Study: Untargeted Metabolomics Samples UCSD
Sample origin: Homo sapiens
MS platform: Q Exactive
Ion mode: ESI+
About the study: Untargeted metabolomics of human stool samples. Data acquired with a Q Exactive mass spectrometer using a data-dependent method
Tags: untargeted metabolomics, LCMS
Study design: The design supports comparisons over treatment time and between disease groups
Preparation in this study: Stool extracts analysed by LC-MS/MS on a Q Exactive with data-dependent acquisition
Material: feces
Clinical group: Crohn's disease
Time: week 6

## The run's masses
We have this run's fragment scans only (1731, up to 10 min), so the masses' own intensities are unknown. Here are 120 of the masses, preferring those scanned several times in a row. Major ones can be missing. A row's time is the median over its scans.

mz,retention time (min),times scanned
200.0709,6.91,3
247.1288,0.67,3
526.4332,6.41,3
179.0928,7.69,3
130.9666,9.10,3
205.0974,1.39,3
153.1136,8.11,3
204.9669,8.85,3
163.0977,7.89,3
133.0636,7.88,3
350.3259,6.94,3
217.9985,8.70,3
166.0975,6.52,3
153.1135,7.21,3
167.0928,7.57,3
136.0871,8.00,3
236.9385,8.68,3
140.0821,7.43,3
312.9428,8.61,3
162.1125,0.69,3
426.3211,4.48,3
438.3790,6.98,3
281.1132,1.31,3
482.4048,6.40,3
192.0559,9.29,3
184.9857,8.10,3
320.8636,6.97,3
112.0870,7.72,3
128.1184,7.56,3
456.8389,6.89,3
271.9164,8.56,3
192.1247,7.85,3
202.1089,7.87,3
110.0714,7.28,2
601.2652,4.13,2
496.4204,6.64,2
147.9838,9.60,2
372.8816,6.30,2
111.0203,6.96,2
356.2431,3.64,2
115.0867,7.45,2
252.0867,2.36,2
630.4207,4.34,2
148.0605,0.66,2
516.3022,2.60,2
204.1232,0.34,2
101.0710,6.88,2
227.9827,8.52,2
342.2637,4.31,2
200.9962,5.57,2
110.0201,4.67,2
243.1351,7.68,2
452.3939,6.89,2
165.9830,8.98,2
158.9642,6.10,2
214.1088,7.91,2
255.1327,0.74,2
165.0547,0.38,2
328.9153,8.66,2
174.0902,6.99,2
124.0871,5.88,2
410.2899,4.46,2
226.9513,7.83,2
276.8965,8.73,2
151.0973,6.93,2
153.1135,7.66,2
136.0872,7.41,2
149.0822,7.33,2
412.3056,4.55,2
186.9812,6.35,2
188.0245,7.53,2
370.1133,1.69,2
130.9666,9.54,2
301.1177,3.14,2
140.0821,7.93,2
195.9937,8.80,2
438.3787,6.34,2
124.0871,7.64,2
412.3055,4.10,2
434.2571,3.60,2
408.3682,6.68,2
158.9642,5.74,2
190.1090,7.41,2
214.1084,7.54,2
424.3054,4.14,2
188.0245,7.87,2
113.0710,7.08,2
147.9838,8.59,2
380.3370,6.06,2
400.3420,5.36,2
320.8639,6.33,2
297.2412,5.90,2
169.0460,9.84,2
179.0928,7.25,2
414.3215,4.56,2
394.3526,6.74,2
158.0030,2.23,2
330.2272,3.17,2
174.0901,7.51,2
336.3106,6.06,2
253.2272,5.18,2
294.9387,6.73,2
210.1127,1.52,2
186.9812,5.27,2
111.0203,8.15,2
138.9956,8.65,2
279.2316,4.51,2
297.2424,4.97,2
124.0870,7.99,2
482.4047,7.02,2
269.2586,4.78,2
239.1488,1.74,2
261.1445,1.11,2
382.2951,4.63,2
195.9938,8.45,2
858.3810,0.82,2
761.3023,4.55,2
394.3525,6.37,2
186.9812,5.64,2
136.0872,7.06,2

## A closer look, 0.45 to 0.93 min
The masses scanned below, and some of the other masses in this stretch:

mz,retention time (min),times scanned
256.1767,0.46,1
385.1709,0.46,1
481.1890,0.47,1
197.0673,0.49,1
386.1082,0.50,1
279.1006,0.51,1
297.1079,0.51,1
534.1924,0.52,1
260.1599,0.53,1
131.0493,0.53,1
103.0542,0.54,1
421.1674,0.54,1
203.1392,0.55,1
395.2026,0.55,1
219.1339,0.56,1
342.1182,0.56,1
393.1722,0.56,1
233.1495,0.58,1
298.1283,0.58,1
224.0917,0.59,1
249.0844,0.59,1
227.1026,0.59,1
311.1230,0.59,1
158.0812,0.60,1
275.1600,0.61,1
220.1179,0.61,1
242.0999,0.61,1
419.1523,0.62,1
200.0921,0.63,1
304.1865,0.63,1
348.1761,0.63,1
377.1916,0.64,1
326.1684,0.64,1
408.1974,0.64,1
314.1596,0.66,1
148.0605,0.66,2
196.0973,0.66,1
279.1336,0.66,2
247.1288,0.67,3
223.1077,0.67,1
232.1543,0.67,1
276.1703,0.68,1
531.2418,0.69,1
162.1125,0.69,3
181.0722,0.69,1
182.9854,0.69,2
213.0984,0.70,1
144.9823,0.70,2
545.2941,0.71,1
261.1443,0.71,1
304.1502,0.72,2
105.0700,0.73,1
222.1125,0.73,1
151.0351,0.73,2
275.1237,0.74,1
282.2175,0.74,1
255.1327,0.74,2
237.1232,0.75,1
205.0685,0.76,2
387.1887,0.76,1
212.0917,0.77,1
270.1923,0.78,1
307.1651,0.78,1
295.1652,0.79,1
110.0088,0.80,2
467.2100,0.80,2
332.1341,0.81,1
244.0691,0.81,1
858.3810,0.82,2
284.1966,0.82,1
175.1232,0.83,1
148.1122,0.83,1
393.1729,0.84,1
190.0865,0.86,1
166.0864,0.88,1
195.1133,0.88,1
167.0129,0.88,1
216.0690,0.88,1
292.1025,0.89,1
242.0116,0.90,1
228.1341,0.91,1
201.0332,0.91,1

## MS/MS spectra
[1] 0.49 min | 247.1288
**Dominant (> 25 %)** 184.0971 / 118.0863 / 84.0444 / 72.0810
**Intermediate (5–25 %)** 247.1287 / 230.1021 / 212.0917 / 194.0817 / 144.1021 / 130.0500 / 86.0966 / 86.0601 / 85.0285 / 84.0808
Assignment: Peaks explained: 184.0971 C9H14NO3+, 118.0863 C5H12NO2+, 84.0444 C4H6NO+, 72.0810 C4H10N+. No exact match. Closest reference: gamma-Glutamylleucine, CC(C)CC(NC(=O)CCC(N)C(=O)O)C(=O)O ([M+H]+ 261.1445), shifted by -14.0157 (-CH2). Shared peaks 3, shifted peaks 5. That gives C10H18N2O5 ([M+H]+). The link is tentative.

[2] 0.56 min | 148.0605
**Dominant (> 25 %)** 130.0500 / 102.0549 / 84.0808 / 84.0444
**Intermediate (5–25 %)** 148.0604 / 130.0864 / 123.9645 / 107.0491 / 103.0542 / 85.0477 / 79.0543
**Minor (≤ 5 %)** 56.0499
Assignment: Assigned ions: 130.0500 C5H8NO3+, 84.0444 C4H6NO+. [M+H]+ of C5H9NO4: glutamic acid, NC(CCC(=O)O)C(=O)O. Likely class: Carboxylic acids and derivatives.
Chance of each structure for C5H9NO4 [M+H]+: 94% glutamic acid, NC(CCC(=O)O)C(=O)O | 6% something else

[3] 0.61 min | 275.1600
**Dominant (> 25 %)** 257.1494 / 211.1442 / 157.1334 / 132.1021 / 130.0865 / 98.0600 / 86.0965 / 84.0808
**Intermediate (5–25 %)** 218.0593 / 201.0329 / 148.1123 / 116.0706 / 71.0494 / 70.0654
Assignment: Fragments: 257.1494 C12H21N2O4+, 98.0600 C5H8NO+, 86.0965 C5H12N+. Formula C12H22N2O5 ([M+H]+), rings plus double bonds: 3. No structure assigned.

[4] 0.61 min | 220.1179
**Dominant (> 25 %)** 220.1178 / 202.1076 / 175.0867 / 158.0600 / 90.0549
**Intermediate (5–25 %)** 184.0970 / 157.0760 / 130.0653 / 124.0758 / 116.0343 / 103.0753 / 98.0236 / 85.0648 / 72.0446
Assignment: Fragments: 202.1076 C9H16NO4+, 184.0970 C9H14NO3+, 90.0549 C3H8NO2+. [M+H]+ of C9H17NO5: pantothenic acid, CC(C)(CO)C(O)C(=O)NCCC(=O)O.
Chance of each structure for C9H17NO5 [M+H]+: 95% pantothenic acid, CC(C)(CO)C(O)C(=O)NCCC(=O)O | 5% something else

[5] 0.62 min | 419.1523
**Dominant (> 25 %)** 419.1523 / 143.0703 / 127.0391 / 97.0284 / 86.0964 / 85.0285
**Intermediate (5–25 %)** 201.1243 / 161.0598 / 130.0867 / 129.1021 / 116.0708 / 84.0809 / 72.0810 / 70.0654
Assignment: Small ions: 143.0703 C7H11O3+, 127.0391 C6H7O3+, 97.0284 C5H5O2+, 86.0964 C5H12N+, 85.0285 C4H5O2+. Commonly read as 86.0964 (leucine or isoleucine immonium), though other structures fit. Candidate ion formulas, none certain: C14H23N6O9+ 0.29.

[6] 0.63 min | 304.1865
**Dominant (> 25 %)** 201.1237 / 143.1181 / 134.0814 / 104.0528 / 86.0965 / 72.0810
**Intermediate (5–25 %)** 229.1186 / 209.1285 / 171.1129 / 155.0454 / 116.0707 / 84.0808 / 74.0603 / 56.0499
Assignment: C13H26N3O5+; most likely C13H25N3O5 as [M+H]+. No structure assigned.

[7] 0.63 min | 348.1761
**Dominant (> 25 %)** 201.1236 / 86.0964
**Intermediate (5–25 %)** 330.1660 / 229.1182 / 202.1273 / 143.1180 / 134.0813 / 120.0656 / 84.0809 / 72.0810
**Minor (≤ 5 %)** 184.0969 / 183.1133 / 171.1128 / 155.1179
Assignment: Peaks explained: 229.1182 C10H17N2O4+, 201.1236 C9H17N2O3+, 134.0813 C5H12NO3+, 86.0964 C5H12N+. C14H26N3O7+; most likely C14H25N3O7 as [M+H]+. No structure assigned. Likely class: Polypeptides.
Chance of each structure for C14H25N3O7 [M+H]+: 13% Asp-Leu-Thr, CC(C)CC(NC(=O)C(N)CC(=O)O)C(=O)NC(C(=O)O)C(C)O | 7% Asp-Ile-Thr, CCC(C)C(NC(=O)C(N)CC(=O)O)C(=O)NC(C(=O)O)C(C)O | 80% something else

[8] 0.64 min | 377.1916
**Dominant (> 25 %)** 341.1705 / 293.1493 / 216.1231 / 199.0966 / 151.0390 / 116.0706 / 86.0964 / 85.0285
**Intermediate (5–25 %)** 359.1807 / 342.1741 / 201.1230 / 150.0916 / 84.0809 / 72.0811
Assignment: Fragment formulas: 341.1705 C16H25N2O6+, 293.1493 C15H21N2O4+, 216.1231 C10H18NO4+, 151.0390 C8H7O3+. C16H29N2O8+; most likely C16H28N2O8 as [M+H]+. No structure assigned. Likely class: Carboxylic acids and derivatives.

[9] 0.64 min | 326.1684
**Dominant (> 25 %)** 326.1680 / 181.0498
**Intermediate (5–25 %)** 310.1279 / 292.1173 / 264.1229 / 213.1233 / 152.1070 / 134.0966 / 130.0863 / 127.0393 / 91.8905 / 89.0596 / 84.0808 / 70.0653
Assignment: Elutes with scan 6, and together they fit one molecule, C13H25N3O5, as [M+H]+ there and [M+Na]+ here. That would make the ion C13H25N3NaO5+.

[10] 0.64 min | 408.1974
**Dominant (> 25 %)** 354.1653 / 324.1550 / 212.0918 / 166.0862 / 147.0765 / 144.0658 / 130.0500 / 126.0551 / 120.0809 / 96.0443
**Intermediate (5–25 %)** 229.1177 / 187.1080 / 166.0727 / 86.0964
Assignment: Peaks explained: 324.1550 C15H22N3O5+, 147.0765 C5H11N2O3+, 126.0551 C6H8NO2+, 96.0443 C5H6NO+. C16H30N3O9+; most likely C16H29N3O9 as [M+H]+. No structure assigned.

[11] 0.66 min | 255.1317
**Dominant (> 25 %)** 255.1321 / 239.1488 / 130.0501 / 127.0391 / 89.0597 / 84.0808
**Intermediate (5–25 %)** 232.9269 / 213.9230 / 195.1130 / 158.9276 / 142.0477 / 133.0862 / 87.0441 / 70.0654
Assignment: Tentative composition C10H20N2NaO4+. This scan alone may not settle the call.

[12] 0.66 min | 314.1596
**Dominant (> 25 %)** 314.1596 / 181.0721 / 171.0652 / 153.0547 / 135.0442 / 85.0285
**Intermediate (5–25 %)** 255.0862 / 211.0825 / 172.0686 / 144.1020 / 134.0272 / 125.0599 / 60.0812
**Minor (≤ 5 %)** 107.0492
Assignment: Fragment formulas: 255.0862 C12H15O6+, 171.0652 C8H11O4+, 153.0547 C8H9O3+, 135.0442 C8H7O2+, 85.0285 C4H5O2+, 60.0812 C3H10N+. C15H24NO6+; most likely C15H23NO6 as [M+H]+. No structure assigned. Likely class: Fatty Acyls.

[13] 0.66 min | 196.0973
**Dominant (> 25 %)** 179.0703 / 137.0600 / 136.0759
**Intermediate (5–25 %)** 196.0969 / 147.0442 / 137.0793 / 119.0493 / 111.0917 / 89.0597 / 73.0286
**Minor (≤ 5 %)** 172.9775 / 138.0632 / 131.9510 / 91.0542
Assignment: Fragment formulas: 179.0703 C10H11O3+, 137.0600 C8H9O2+, 136.0759 C8H10NO+, 73.0286 C3H5O2+. The ion is C10H14NO3+. Likely class: Carboxylic acids and derivatives.

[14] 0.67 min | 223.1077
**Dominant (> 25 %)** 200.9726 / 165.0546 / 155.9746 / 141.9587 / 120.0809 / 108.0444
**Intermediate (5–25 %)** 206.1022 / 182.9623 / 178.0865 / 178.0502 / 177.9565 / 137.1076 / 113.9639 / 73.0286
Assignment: Mass differences fit CH3NO to 178.0865, C2H7N to 178.0502, C3H2O3 to 137.1076. Fragments: 165.0546 C9H9O3+, 137.1076 C8H13N2+, 120.0809 C8H10N+, 108.0444 C6H6NO+. C11H15N2O3+; most likely C11H14N2O3 as [M+H]+. No structure assigned.

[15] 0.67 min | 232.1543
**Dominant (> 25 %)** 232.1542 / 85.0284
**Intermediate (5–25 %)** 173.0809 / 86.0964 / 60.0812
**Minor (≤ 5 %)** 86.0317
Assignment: Neutral losses: C3H9N (trimethylamine) to 173.0809. Diagnostic: 85.0284 acylcarnitine marker, 60.0812 protonated trimethylamine. CAR 4:0, C11H21NO4, [M+H]+ (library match). (acylcarnitine)

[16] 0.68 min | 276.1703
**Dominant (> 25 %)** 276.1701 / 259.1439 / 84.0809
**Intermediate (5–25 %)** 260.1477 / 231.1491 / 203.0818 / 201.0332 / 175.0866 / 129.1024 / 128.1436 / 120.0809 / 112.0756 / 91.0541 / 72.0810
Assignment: Peaks explained: 259.1439 C15H19N2O2+, 84.0809 C5H10N+. The ion is C15H22N3O2+. Likely class: Carboxylic acids and derivatives.
Chance of each structure for C15H21N3O2 [M+H]+: 41% 3-(4-aminobutyl)-6-benzylpiperazine-2,5-dione, NCCCCC1NC(=O)C(Cc2ccccc2)NC1=O | 59% something else

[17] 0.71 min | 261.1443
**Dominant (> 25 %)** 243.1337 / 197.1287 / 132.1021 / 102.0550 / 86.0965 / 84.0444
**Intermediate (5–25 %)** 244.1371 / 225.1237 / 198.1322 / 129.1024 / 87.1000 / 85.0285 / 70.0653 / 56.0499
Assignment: Peaks explained: 243.1337 C11H19N2O4+, 86.0965 C5H12N+. C11H21N2O5+; most likely C11H20N2O5 as [M+H]+. No structure assigned. Likely class: Carboxylic acids and derivatives.
Chance of each structure for C11H20N2O5 [M+H]+: 43% glutamylisoleucine, CCC(C)C(NC(=O)C(N)CCC(=O)O)C(=O)O | 3% Glu-Leu, CC(C)CC(NC(=O)C(N)CCC(=O)O)C(=O)O | 3% gamma-Glu-Ile, CCC(C)C(NC(=O)CCC(N)C(=O)O)C(=O)O | 51% something else

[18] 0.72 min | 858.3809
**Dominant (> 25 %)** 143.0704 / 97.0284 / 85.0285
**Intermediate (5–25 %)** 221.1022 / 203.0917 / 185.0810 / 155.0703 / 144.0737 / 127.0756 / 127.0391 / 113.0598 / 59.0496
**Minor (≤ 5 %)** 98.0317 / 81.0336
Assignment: Peaks explained: 203.0917 C9H15O5+, 185.0810 C9H13O4+, 143.0704 C7H11O3+, 113.0598 C6H9O2+, 97.0284 C5H5O2+, 85.0285 C4H5O2+. Tentative composition C33H64NO24+.

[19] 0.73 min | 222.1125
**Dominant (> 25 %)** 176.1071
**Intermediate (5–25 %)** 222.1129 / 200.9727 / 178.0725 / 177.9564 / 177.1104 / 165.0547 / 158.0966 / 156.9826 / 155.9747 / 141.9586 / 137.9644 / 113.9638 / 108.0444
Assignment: Assigned ions: 176.1071 C11H14NO+, 165.0547 C9H9O3+, 158.0966 C11H12N+, 108.0444 C6H6NO+. C12H16NO3+; most likely C12H15NO3 as [M+H]+. No structure assigned.
Chance of each structure for C12H15NO3 [M+H]+: 15% 2-(2-oxopropylamino)-3-phenylpropanoic acid, CC(=O)CNC(Cc1ccccc1)C(=O)O | 85% something else

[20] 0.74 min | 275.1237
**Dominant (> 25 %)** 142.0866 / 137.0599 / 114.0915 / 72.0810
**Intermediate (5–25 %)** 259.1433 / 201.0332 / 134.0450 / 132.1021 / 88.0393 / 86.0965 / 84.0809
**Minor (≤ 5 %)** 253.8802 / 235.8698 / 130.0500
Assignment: Assigned ions: 142.0866 C7H12NO2+, 137.0599 C8H9O2+, 134.0450 C4H8NO4+, 114.0915 C6H12NO+, 86.0965 C5H12N+, 72.0810 C4H10N+. C11H19N2O6+; most likely C11H18N2O6 as [M+H]+. No structure assigned. Likely class: Carboxylic acids and derivatives.

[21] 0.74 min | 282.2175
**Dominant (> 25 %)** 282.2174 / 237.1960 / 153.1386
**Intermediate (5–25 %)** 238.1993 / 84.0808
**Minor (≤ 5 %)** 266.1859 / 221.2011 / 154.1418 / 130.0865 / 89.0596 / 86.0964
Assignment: Mass differences fit CH3NO to 237.1960. Assigned product ions: 237.1960 C14H25N2O+, 221.2011 C14H25N2+, 153.1386 C9H17N2+, 130.0865 C6H12NO2+, 86.0964 C5H12N+, 84.0808 C5H10N+. Tentative composition C15H28N3O2+.

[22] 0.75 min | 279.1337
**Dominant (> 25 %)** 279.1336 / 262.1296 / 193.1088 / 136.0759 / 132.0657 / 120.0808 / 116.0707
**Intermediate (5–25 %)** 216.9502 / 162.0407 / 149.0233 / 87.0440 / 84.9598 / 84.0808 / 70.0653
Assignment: Assigned product ions: 136.0759 C8H10NO+, 132.0657 C5H10NO3+, 116.0707 C5H10NO2+. Likely tyrosyl-proline, NC(Cc1ccc(O)cc1)C(=O)N1CCCC1C(=O)O or a close isomer (C14H18N2O4, [M+H]+). Likely class: Carboxylic acids and derivatives.
Chance of each structure for C14H18N2O4 [M+H]+: 44% tyrosyl-proline, NC(Cc1ccc(O)cc1)C(=O)N1CCCC1C(=O)O | 56% something else

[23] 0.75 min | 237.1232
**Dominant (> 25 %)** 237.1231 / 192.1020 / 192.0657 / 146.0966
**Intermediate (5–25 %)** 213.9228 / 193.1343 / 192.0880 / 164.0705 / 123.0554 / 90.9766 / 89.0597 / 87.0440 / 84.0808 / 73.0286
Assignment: Assigned product ions: 192.1020 C11H14NO2+, 192.0657 C10H10NO3+, 146.0966 C10H12N+. The ion is C12H17N2O3+.

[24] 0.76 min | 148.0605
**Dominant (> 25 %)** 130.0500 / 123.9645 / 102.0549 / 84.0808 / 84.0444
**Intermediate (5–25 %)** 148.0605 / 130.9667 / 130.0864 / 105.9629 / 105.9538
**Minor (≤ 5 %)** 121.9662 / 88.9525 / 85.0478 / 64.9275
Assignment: Mass differences fit H2O to 130.0500, CH2O2 to 102.0549, CH2O2 + H2O to 84.0444. Assigned ions: 130.0500 C5H8NO3+, 102.0549 C4H8NO2+, 84.0444 C4H6NO+. [M+H]+ of C5H9NO4, probably glutamic acid, NC(CCC(=O)O)C(=O)O. Likely class: Carboxylic acids and derivatives.
Chance of each structure for C5H9NO4 [M+H]+: 89% glutamic acid, NC(CCC(=O)O)C(=O)O | 11% something else

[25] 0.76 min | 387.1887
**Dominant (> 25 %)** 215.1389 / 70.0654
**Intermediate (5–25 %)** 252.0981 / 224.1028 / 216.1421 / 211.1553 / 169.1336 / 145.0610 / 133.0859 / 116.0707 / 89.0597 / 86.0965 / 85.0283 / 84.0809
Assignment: Fragment formulas: 224.1028 C10H14N3O3+, 215.1389 C10H19N2O3+, 86.0965 C5H12N+, 70.0654 C4H8N+. C16H27N4O7+; most likely C16H26N4O7 as [M+H]+. No structure assigned. Likely class: Polypeptides.
Chance of each structure for C16H26N4O7 [M+H]+: 19% CC(C)C(NC(=O)C1CCCN1C(=O)CNC(=O)C(N)CC(=O)O)C(=O)O (in silico) | 81% something else

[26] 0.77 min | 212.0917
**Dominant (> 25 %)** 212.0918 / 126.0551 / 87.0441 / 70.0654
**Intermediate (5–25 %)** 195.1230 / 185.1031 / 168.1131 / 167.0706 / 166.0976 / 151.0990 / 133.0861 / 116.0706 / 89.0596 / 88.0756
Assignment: Mass differences fit CH3NO to 167.0706. C10H14NO4+; most likely C10H13NO4 as [M+H]+. No structure assigned.
Chance of each structure for C10H13NO4 [M+H]+: 16% 4-(3-hydroxy-2-methyl-4-oxo-1-pyridinyl)butanoic acid, Cc1c(O)c(=O)ccn1CCCC(=O)O | 84% something else

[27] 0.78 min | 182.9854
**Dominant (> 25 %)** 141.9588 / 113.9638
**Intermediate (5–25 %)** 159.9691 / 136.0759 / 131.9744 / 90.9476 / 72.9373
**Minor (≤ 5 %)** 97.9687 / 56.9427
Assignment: Likely inorganic or metal-containing ion.

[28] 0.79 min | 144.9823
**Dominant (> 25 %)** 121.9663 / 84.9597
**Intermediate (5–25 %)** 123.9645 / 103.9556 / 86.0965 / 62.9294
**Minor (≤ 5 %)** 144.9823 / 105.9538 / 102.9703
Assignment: Likely inorganic or metal-containing ion.

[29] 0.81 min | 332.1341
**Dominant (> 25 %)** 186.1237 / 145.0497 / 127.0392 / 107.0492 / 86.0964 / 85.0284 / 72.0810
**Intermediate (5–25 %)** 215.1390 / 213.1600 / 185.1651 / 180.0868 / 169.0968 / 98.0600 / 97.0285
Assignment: Fragments: 145.0497 C6H9O4+, 127.0392 C6H7O3+, 107.0492 C7H7O+, 85.0284 C4H5O2+. The ion is C14H22NO8+.

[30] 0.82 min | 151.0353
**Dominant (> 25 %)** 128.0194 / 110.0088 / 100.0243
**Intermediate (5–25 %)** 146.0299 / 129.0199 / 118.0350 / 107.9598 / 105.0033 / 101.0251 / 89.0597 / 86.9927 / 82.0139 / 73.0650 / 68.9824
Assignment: Probably not a sample metabolite as such: magnesium adduct ion, MgC5H7N2O2+.

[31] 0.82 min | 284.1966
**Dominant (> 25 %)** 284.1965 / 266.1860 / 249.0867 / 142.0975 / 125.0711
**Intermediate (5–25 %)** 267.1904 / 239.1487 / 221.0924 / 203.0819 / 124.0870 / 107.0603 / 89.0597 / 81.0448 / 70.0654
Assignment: Assigned product ions: 266.1860 C14H24N3O2+, 142.0975 C6H12N3O+, 125.0711 C6H9N2O+, 124.0870 C6H10N3+. C14H26N3O3+; most likely C14H25N3O3 as [M+H]+. No structure assigned.
Chance of each structure for C14H25N3O3 [M+H]+: 6% CCCCCC(O)CC(=O)NC(CO)Cc1cnc[nH]1 (in silico) | 3% O=C(CCCCCCCO)NC(CO)Cc1cnc[nH]1 (in silico) | 3% CCC(O)CCCCC(=O)NC(CO)Cc1cnc[nH]1 (in silico) | 88% something else

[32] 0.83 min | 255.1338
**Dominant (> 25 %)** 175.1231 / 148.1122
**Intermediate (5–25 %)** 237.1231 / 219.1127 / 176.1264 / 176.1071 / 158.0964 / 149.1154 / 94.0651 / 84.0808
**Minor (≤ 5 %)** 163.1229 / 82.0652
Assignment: Assigned product ions: 175.1231 C11H15N2+, 158.0964 C11H12N+, 148.1122 C10H14N+, 84.0808 C5H10N+. The ion is C12H19N2O4+. Likely class: Carboxylic acids and derivatives.

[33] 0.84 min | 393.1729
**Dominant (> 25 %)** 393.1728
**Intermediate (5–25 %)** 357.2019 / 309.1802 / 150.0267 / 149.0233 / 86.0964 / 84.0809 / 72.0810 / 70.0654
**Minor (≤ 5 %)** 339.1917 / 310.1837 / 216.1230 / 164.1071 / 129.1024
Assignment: Small ions: 129.1024 C6H13N2O+, 86.0964 C5H12N+, 84.0809 C5H10N+, 72.0810 C4H10N+, 70.0654 C4H8N+. Commonly read as 86.0964 (leucine or isoleucine immonium), 84.0809 (lysine or pipecolate immonium), 70.0654 (proline immonium), though other structures fit.

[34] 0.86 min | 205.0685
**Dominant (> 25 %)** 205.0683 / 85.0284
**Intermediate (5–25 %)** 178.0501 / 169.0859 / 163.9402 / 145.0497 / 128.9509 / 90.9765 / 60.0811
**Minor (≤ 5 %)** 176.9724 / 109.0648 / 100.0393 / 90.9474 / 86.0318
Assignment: Likely Mannitol, OCC(O)C(O)C(O)C(O)CO or a close isomer (C6H14O6, [M+Na]+). This scan alone may not settle the call.

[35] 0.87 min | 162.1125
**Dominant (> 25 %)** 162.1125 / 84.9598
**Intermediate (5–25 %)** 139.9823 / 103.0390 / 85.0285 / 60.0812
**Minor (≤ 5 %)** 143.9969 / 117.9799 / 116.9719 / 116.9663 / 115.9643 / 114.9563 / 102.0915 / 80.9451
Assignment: Mass differences fit C3H9N to 103.0390, C2H4O2 to 102.0915. Peaks explained: 103.0390 C4H7O3+, 102.0915 C5H12NO+, 85.0285 C4H5O2+, 60.0812 C3H10N+. The ion is C7H16NO3+.

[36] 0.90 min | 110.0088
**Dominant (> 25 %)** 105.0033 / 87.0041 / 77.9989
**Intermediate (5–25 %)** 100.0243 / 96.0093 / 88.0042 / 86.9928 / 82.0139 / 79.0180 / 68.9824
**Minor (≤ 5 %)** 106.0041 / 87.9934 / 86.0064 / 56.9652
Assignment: Probably not a sample metabolite as such: magnesium adduct ion, MgC3H4NO2+.

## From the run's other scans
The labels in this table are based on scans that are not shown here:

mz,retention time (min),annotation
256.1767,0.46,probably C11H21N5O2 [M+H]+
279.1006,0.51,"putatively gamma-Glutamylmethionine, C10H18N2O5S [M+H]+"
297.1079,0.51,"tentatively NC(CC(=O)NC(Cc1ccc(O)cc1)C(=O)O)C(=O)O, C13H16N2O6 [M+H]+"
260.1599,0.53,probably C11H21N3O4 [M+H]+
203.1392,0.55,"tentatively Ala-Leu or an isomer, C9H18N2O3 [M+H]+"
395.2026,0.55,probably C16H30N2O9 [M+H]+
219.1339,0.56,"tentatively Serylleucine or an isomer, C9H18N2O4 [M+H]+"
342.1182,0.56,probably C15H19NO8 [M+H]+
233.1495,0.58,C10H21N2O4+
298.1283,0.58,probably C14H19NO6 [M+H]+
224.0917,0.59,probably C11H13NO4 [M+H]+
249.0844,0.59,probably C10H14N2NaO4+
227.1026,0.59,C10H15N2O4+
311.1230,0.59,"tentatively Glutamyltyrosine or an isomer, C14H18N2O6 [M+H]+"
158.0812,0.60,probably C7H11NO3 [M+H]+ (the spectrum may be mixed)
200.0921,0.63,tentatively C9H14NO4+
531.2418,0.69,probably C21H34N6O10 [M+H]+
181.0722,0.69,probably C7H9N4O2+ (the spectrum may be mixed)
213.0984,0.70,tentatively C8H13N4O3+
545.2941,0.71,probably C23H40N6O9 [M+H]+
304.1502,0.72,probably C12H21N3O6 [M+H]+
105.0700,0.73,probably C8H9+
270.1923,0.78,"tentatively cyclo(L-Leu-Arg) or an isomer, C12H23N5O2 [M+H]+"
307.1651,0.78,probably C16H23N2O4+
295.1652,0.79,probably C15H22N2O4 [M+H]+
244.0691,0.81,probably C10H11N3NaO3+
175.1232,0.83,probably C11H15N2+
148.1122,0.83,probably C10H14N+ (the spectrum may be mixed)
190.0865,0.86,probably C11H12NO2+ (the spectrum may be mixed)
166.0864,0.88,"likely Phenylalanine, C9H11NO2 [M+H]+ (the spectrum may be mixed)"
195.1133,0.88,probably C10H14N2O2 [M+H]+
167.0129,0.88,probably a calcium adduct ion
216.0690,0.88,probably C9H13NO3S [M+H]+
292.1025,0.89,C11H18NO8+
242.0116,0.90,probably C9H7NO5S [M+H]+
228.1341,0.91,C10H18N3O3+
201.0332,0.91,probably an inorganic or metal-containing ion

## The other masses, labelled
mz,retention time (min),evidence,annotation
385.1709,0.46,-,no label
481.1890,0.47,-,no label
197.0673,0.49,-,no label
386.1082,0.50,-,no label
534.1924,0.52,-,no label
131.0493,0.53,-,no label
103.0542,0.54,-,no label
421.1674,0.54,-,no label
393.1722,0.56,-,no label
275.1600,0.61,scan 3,probably C12H22N2O5 [M+H]+
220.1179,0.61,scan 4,"pantothenic acid, C9H17NO5 [M+H]+"
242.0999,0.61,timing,probably [M+Na]+ of the molecule that gives 220.1179 (pantothenic acid)
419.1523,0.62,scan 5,no label
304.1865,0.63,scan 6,probably C13H25N3O5 [M+H]+
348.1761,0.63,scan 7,probably C14H25N3O7 [M+H]+
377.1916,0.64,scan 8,probably C16H28N2O8 [M+H]+
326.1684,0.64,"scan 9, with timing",probably [M+Na]+ of the molecule that gives 304.1865 (C13H25N3O5)
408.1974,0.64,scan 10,probably C16H29N3O9 [M+H]+
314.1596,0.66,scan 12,probably C15H23NO6 [M+H]+
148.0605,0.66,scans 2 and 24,"glutamic acid, C5H9NO4 [M+H]+"
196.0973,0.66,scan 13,C10H14NO3+
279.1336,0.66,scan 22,"likely tyrosyl-proline or an isomer, C14H18N2O4 [M+H]+"
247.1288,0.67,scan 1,probably C10H18N2O5 [M+H]+
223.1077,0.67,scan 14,probably C11H14N2O3 [M+H]+
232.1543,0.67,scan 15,"putatively CAR 4:0, C11H21NO4 [M+H]+"
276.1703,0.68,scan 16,C15H22N3O2+
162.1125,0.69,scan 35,probably C7H16NO3+
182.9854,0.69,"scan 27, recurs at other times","probably an inorganic or metal-containing ion (perhaps background, or a peak's tail)"
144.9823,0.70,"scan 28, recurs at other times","probably an inorganic or metal-containing ion (perhaps background, or a peak's tail)"
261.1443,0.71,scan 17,probably C11H20N2O5 [M+H]+
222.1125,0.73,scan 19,probably C12H15NO3 [M+H]+
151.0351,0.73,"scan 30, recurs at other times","probably a magnesium adduct ion (perhaps background, or a peak's tail)"
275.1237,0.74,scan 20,probably C11H18N2O6 [M+H]+
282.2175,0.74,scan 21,tentatively C15H28N3O2+
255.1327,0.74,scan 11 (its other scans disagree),tentatively C10H20N2NaO4+
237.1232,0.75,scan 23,C12H17N2O3+
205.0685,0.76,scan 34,"likely Mannitol or an isomer, C6H14O6 [M+Na]+"
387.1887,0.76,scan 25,probably C16H26N4O7 [M+H]+
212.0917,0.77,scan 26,probably C10H13NO4 [M+H]+
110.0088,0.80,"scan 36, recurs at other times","probably a magnesium adduct ion (perhaps background, or a peak's tail)"
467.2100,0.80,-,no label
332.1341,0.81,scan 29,C14H22NO8+
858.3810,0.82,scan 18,tentatively C33H64NO24+
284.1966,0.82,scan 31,probably C14H25N3O3 [M+H]+
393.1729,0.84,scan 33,no label

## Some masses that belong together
- At 0.61 min, 2 masses probably come from one molecule, pantothenic acid (C9H17NO5): 220.1179 [M+H]+ and 242.0999 [M+Na]+.
- At 0.63 min, 2 masses probably come from one molecule, C13H25N3O5: 304.1865 [M+H]+ and 326.1684 [M+Na]+.